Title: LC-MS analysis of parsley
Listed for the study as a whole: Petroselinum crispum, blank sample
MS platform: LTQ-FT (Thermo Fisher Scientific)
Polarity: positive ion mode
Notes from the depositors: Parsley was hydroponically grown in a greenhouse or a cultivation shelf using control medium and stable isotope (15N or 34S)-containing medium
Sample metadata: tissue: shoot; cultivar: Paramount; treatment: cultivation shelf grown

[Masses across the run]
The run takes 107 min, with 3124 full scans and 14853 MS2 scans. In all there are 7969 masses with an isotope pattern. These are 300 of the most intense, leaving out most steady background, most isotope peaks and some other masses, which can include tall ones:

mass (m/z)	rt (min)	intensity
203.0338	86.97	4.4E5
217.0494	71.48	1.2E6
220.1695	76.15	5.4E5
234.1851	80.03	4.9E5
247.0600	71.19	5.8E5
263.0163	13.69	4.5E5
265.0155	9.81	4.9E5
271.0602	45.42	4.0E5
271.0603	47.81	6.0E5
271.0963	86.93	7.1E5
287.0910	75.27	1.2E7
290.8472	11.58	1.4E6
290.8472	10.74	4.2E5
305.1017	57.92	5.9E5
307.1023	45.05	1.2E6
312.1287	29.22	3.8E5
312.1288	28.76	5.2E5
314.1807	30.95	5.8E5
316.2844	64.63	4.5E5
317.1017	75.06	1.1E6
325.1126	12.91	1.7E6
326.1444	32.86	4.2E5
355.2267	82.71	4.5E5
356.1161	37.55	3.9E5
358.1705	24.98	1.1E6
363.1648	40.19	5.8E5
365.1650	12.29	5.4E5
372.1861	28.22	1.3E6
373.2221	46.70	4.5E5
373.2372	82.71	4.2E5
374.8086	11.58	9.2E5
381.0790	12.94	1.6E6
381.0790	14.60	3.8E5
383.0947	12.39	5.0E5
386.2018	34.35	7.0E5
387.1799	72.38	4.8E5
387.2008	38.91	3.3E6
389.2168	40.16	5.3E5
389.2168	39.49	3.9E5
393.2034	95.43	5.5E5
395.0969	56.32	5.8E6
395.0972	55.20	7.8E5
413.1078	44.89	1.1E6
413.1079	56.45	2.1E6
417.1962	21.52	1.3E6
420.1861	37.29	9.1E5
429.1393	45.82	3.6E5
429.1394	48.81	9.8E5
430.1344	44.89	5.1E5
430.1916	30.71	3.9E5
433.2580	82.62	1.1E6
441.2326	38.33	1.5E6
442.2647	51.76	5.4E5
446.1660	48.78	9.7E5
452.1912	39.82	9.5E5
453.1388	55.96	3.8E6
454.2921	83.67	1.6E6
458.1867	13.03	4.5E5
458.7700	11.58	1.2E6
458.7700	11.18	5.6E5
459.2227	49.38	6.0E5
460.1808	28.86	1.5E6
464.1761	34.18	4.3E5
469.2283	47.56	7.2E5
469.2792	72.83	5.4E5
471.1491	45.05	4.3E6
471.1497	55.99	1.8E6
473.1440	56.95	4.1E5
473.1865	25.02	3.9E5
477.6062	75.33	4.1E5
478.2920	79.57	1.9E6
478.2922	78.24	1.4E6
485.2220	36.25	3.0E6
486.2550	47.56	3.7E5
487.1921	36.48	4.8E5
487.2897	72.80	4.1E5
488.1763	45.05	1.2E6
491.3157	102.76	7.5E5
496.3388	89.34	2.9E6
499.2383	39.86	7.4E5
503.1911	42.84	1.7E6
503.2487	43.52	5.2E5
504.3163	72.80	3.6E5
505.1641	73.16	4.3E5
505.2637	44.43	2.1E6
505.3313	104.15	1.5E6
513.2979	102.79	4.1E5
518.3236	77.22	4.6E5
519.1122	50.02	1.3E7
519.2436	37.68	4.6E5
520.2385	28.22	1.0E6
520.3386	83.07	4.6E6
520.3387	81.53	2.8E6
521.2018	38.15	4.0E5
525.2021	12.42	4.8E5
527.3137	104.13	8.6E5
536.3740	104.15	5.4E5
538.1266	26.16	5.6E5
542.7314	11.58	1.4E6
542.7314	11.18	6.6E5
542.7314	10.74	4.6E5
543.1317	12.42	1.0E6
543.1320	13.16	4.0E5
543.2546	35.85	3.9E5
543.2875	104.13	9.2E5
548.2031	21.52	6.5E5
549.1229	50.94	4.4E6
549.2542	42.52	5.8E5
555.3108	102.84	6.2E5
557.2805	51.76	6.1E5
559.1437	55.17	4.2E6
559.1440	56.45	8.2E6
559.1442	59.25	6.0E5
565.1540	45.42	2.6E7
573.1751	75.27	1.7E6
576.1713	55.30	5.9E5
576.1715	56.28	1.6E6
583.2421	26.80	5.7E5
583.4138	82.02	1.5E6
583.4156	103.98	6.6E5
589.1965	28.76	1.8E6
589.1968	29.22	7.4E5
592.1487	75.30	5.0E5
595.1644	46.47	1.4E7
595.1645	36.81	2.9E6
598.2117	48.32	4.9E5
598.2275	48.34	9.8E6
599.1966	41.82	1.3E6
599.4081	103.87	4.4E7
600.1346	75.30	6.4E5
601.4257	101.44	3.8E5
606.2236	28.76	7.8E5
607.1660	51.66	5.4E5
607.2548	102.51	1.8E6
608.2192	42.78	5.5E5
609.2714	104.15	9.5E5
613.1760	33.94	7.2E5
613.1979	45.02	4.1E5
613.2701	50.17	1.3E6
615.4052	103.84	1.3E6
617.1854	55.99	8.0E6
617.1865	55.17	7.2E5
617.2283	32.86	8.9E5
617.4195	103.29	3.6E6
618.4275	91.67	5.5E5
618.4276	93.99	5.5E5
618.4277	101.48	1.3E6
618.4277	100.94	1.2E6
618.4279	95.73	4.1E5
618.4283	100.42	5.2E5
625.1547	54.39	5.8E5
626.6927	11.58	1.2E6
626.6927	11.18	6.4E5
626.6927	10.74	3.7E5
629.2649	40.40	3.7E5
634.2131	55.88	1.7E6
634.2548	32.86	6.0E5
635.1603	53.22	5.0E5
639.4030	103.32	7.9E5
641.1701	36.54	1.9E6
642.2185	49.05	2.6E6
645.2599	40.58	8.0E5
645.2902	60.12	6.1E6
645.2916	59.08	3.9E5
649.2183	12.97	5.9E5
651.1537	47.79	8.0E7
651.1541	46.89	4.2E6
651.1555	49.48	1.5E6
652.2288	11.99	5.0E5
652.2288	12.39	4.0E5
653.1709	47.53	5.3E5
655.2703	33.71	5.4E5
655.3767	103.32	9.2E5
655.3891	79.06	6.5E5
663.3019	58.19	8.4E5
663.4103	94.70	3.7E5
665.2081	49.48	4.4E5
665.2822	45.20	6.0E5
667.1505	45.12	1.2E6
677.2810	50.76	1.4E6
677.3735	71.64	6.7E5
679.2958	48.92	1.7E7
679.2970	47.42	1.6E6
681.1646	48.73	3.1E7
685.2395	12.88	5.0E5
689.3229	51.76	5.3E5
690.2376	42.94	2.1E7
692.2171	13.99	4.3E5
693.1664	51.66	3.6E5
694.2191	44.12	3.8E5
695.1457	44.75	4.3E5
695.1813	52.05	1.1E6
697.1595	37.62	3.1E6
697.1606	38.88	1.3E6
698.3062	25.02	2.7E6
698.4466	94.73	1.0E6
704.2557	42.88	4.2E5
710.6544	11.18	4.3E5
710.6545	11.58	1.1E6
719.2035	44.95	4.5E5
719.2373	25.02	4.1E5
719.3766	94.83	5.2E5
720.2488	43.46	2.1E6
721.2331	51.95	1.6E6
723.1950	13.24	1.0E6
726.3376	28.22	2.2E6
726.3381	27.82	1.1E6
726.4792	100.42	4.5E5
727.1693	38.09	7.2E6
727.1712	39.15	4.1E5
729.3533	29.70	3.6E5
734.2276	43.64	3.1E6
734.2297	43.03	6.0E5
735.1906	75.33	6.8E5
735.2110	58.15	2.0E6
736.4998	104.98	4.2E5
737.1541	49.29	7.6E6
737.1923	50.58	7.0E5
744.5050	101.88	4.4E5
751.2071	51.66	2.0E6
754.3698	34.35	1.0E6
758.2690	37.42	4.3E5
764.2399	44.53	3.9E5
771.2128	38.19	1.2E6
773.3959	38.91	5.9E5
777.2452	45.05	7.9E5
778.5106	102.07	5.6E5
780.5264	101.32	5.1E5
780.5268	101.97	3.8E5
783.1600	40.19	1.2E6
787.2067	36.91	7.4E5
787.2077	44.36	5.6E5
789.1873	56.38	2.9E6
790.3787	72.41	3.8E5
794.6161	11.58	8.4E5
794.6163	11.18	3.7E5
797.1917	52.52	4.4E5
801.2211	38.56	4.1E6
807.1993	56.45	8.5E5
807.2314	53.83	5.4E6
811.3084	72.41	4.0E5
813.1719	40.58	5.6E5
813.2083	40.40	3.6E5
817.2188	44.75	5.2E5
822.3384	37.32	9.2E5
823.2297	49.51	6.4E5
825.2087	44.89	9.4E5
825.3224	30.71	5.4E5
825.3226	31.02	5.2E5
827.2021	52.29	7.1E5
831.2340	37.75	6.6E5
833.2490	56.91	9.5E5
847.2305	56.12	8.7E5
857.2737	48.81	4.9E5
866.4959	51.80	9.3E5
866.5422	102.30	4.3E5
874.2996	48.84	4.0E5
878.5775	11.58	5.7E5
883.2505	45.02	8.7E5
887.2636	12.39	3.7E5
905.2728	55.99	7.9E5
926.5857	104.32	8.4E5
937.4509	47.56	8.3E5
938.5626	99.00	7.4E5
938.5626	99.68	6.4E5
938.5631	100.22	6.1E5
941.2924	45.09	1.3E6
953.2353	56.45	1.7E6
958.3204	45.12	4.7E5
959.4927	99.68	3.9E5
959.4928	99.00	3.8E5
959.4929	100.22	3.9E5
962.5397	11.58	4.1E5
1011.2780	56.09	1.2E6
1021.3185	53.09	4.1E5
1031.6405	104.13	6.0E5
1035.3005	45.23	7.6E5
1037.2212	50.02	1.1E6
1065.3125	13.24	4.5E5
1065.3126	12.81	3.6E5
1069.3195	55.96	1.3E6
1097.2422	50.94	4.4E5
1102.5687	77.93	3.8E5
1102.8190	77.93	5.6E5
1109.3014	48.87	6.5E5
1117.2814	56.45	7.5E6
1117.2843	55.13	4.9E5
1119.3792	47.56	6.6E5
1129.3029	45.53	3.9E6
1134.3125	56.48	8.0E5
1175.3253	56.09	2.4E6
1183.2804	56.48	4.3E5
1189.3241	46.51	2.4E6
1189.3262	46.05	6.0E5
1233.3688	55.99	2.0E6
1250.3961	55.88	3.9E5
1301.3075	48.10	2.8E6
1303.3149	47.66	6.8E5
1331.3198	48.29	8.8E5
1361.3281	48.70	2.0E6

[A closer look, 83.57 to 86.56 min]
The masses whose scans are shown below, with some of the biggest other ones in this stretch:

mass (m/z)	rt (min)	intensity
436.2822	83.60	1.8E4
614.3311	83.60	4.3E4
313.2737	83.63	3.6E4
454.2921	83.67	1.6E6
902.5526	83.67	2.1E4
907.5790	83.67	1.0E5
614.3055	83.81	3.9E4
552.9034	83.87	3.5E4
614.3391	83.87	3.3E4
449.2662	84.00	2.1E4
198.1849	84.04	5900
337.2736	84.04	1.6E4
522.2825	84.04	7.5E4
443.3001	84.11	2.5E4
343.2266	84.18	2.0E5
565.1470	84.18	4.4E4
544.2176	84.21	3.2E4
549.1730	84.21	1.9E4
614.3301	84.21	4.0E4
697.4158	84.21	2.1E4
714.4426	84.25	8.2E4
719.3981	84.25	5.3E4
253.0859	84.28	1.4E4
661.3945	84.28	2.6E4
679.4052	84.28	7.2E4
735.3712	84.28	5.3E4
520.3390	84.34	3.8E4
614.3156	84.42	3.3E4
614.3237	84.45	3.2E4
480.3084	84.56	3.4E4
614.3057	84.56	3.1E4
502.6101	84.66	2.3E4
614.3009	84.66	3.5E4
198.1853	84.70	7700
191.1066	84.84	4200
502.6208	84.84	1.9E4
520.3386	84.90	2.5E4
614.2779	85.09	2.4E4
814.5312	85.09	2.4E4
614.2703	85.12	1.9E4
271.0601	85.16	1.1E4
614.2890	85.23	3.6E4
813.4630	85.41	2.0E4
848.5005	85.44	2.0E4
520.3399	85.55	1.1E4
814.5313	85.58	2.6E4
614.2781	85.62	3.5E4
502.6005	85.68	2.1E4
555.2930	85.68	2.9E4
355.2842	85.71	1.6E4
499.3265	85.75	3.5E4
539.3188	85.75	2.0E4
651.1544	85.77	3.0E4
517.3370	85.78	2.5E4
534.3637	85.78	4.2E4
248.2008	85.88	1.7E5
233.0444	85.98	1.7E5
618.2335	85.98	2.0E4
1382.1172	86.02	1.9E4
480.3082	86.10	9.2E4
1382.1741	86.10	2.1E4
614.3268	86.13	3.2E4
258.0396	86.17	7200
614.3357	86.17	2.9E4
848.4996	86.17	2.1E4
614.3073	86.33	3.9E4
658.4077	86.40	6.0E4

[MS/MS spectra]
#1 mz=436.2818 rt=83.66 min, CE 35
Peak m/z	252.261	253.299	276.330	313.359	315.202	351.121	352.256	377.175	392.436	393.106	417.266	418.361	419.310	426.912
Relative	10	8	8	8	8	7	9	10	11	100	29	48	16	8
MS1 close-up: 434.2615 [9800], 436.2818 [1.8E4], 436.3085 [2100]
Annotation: Best ion formula, uncertain: C21H43NO6P+. This ion alone may not settle the call. Much of the strong signal is not assigned to this ion.

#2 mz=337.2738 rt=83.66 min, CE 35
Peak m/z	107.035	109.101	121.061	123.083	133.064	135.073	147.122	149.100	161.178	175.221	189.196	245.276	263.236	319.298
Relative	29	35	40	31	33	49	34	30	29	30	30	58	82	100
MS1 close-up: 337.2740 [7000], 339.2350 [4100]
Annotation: Best ion formula, uncertain: C21H37O3+. Much of the strong signal is not assigned to this ion.

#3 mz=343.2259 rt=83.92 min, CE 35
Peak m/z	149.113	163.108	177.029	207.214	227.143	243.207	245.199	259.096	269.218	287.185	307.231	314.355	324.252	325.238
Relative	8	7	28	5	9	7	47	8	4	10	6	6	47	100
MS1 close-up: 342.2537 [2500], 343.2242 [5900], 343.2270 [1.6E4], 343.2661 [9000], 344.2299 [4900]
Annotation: Best ion formula, uncertain: C22H31O3+. A better scan would help confirm this. Much of the strong signal is not assigned to this ion. The spectrum may be mixed.

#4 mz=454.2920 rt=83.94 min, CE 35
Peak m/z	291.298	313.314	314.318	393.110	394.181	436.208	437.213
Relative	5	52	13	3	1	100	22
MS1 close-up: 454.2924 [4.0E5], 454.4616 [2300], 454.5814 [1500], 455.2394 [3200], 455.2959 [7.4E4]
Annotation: Best ion formula, uncertain: C21H45NO7P+. A better scan would help confirm this. Much of the strong signal is not assigned to this ion.

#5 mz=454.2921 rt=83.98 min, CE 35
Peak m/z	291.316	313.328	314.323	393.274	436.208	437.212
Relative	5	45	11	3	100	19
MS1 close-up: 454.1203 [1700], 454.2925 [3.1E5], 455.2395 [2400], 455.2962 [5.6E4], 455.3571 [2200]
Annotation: Best ion formula, uncertain: C21H45NO7P+. A better scan would help confirm this. Much of the strong signal is not assigned to this ion.

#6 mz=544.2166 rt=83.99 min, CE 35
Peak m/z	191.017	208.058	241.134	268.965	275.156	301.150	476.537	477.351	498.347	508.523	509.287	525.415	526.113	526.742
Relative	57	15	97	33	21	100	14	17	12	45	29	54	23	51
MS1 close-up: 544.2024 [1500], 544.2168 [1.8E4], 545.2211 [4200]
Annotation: Candidate ion formulas, none certain: C20H38N3O12S+ 0.37.

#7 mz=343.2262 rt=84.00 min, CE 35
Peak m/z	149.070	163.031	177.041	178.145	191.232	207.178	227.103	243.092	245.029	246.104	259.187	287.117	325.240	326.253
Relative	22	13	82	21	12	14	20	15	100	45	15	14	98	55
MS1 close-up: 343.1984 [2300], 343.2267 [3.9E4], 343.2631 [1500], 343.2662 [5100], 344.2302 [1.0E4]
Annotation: Best ion formula, uncertain: C22H31O3+. A better scan would help confirm this. Much of the strong signal is not assigned to this ion.

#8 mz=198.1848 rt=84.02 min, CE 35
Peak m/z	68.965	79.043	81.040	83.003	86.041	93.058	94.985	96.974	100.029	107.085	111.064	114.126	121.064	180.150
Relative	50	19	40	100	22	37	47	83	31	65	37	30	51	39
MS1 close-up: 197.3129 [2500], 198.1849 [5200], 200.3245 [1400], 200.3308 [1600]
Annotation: Best ion formula, uncertain: C12H24NO+. Much of the strong signal is not assigned to this ion.

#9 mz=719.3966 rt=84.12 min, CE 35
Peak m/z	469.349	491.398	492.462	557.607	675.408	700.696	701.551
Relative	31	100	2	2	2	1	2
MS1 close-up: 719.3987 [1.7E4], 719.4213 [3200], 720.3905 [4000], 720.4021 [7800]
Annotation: Unassigned.

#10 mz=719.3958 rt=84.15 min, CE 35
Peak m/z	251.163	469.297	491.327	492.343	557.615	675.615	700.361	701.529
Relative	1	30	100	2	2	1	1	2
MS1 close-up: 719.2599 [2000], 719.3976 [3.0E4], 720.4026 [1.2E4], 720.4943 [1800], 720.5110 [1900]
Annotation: Candidate ion formulas, none certain: C37H60NaO12+ 0.20.

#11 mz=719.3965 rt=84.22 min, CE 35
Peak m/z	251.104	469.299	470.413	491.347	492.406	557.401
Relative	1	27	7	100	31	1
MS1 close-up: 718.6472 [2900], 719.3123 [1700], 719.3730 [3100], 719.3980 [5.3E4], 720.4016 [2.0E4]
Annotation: No confident match or formula.

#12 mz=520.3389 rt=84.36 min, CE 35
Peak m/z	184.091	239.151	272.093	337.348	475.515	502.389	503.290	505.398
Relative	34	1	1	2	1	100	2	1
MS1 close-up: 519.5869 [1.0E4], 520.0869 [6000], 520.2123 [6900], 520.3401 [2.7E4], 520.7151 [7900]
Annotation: Best ion formula, uncertain: C26H51NO7P+. A better scan would help confirm this. Much of the strong signal is not assigned to this ion. The spectrum may be mixed.

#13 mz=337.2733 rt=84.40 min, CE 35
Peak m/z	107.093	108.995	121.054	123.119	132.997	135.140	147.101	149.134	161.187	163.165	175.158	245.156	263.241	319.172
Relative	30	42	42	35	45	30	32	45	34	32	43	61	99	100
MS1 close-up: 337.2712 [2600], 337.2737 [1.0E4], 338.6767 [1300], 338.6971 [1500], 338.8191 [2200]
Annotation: Best ion formula, uncertain: C21H37O3+. Much of the strong signal is not assigned to this ion.

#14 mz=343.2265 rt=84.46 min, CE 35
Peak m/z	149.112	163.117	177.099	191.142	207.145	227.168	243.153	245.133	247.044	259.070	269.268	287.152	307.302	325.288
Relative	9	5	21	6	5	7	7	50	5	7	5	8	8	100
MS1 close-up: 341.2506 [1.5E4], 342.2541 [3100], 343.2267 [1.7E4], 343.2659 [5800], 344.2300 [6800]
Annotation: Best ion formula, uncertain: C22H31O3+. A better scan would help confirm this. Much of the strong signal is not assigned to this ion.

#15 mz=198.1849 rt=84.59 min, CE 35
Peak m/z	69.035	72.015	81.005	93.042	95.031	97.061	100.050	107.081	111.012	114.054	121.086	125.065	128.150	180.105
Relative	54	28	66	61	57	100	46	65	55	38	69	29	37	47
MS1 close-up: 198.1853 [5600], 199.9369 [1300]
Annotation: Unknown.

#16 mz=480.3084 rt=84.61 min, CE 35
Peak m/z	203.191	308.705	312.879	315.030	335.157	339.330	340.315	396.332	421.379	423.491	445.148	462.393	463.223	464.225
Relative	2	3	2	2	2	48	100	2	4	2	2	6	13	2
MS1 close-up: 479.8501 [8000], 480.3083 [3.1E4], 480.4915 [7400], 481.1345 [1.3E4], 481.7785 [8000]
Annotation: Best ion formula, uncertain: C23H47NO7P+. The spectrum may be mixed.

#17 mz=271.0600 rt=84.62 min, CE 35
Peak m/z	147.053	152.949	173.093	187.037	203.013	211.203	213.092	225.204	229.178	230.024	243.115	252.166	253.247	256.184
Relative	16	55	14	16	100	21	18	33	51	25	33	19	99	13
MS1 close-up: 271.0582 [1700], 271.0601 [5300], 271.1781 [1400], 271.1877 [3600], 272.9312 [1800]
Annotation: Best ion formula, uncertain: C15H11O5+. Much of the strong signal is not assigned to this ion. The spectrum may be mixed.

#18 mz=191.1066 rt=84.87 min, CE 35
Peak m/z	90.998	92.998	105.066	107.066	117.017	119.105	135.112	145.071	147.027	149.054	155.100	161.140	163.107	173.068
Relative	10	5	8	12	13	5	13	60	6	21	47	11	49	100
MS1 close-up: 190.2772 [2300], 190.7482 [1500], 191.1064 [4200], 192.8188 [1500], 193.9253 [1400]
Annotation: Best ion formula, uncertain: C12H15O2+. Much of the strong signal is not assigned to this ion.

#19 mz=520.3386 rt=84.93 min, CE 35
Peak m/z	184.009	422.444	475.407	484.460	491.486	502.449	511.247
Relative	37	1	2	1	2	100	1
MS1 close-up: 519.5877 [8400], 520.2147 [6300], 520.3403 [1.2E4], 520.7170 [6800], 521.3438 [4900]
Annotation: Best ion formula, uncertain: C26H51NO7P+. A better scan would help confirm this. Much of the strong signal is not assigned to this ion. The spectrum may be mixed.

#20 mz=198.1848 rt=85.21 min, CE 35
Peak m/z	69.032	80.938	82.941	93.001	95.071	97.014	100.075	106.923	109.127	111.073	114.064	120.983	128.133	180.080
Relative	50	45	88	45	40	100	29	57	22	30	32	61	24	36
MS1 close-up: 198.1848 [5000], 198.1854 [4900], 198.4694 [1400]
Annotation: Best ion formula, uncertain: C12H24NO+. A better scan would help confirm this. Much of the strong signal is not assigned to this ion. The spectrum may be mixed.

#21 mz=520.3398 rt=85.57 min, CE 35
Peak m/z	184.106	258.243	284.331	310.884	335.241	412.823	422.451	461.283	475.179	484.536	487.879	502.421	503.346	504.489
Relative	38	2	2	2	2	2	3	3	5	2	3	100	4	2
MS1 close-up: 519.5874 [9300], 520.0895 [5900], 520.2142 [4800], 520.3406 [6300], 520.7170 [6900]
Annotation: Best ion formula, uncertain: C26H51NO7P+. Much of the strong signal is not assigned to this ion. The spectrum may be mixed.

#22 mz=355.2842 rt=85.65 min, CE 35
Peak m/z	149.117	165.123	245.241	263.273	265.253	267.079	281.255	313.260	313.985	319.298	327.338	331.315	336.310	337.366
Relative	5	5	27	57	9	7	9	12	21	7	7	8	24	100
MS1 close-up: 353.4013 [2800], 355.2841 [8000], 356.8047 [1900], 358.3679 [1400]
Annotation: Best ion formula, uncertain: C21H39O4+. Much of the strong signal is not assigned to this ion.

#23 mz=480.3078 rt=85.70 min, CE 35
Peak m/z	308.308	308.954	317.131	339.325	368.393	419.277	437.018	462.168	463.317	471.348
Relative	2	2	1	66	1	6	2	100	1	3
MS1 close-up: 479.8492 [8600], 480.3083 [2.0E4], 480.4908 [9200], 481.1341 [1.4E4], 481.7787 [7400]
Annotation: Best ion formula, uncertain: C23H47NO7P+. Much of the strong signal is not assigned to this ion. The spectrum may be mixed.

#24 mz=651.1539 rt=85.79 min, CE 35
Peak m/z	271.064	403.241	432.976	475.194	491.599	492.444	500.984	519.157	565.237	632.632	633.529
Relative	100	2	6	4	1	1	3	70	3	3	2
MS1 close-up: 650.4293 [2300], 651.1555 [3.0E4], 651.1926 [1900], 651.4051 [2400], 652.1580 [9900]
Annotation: Candidate ion formulas, none certain: C33H33O10P2+ 0.14.

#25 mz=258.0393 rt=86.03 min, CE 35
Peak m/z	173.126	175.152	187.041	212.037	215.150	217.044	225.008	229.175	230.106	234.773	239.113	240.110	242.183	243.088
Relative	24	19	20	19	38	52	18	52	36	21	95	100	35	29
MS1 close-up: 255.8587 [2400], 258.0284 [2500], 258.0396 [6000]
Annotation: Not annotated.

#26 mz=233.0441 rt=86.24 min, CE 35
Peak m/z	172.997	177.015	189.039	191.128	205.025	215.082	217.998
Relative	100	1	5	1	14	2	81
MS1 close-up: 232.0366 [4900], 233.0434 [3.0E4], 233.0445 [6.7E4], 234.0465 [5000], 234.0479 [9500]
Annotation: Best ion formula, uncertain: C12H9O5+. A better scan would help confirm this. Much of the strong signal is not assigned to this ion.

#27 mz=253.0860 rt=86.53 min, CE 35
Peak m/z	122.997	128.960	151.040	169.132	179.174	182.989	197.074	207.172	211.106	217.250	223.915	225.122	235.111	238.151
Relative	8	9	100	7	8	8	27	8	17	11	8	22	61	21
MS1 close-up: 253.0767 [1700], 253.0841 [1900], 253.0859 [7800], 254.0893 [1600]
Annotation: Best ion formula, uncertain: C16H13O3+. Much of the strong signal is not assigned to this ion.

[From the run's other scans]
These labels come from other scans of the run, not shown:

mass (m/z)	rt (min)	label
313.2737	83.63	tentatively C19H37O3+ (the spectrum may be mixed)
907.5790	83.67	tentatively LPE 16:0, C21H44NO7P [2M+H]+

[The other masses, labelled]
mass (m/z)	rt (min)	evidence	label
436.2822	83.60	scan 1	tentatively C21H43NO6P+ (the spectrum may be mixed)
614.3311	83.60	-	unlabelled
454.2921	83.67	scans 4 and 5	tentatively C21H45NO7P+ (the spectrum may be mixed)
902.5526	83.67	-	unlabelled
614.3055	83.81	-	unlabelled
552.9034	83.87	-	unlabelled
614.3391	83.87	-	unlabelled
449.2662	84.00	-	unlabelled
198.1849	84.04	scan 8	tentatively C12H24NO+ (the spectrum may be mixed)
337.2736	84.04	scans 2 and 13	tentatively C21H37O3+ (the spectrum may be mixed)
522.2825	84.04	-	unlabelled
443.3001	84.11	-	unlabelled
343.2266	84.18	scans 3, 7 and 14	tentatively C22H31O3+ (the spectrum may be mixed)
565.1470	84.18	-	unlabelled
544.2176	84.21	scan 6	unlabelled
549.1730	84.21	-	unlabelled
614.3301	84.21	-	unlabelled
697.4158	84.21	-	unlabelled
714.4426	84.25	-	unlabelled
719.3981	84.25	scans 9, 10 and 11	unlabelled
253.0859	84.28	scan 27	tentatively C16H13O3+ (the spectrum may be mixed)
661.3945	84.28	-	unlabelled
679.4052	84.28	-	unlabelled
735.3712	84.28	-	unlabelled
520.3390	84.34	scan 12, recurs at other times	tentatively C26H51NO7P+ (the spectrum may be mixed) (perhaps background, or a peak's tail)
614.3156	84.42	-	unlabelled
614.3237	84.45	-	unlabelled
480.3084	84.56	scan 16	tentatively C23H47NO7P+ (the spectrum may be mixed)
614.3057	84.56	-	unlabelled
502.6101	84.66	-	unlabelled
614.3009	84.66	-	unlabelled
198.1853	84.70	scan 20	tentatively C12H24NO+ (the spectrum may be mixed)
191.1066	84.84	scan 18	tentatively C12H15O2+ (the spectrum may be mixed)
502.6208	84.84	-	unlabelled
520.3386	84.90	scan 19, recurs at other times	tentatively C26H51NO7P+ (the spectrum may be mixed) (perhaps background, or a peak's tail)
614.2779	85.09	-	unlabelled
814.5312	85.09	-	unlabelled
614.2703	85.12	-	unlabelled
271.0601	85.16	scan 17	tentatively C15H11O5+ (the spectrum may be mixed)
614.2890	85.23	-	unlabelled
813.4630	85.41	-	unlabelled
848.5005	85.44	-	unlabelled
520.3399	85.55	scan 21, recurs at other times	tentatively C26H51NO7P+ (the spectrum may be mixed) (perhaps background, or a peak's tail)
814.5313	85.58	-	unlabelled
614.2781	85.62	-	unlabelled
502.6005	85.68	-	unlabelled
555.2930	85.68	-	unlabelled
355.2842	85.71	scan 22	tentatively C21H39O4+ (the spectrum may be mixed)
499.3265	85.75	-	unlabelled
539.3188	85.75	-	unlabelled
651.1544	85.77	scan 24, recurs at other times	unlabelled (perhaps background, or a peak's tail)
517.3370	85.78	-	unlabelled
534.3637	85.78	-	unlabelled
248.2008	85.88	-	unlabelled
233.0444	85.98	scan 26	tentatively C12H9O5+ (the spectrum may be mixed)
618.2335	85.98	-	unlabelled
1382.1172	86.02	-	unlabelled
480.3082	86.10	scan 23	tentatively C23H47NO7P+ (the spectrum may be mixed)
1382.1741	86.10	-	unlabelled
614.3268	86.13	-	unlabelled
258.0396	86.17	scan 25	unlabelled
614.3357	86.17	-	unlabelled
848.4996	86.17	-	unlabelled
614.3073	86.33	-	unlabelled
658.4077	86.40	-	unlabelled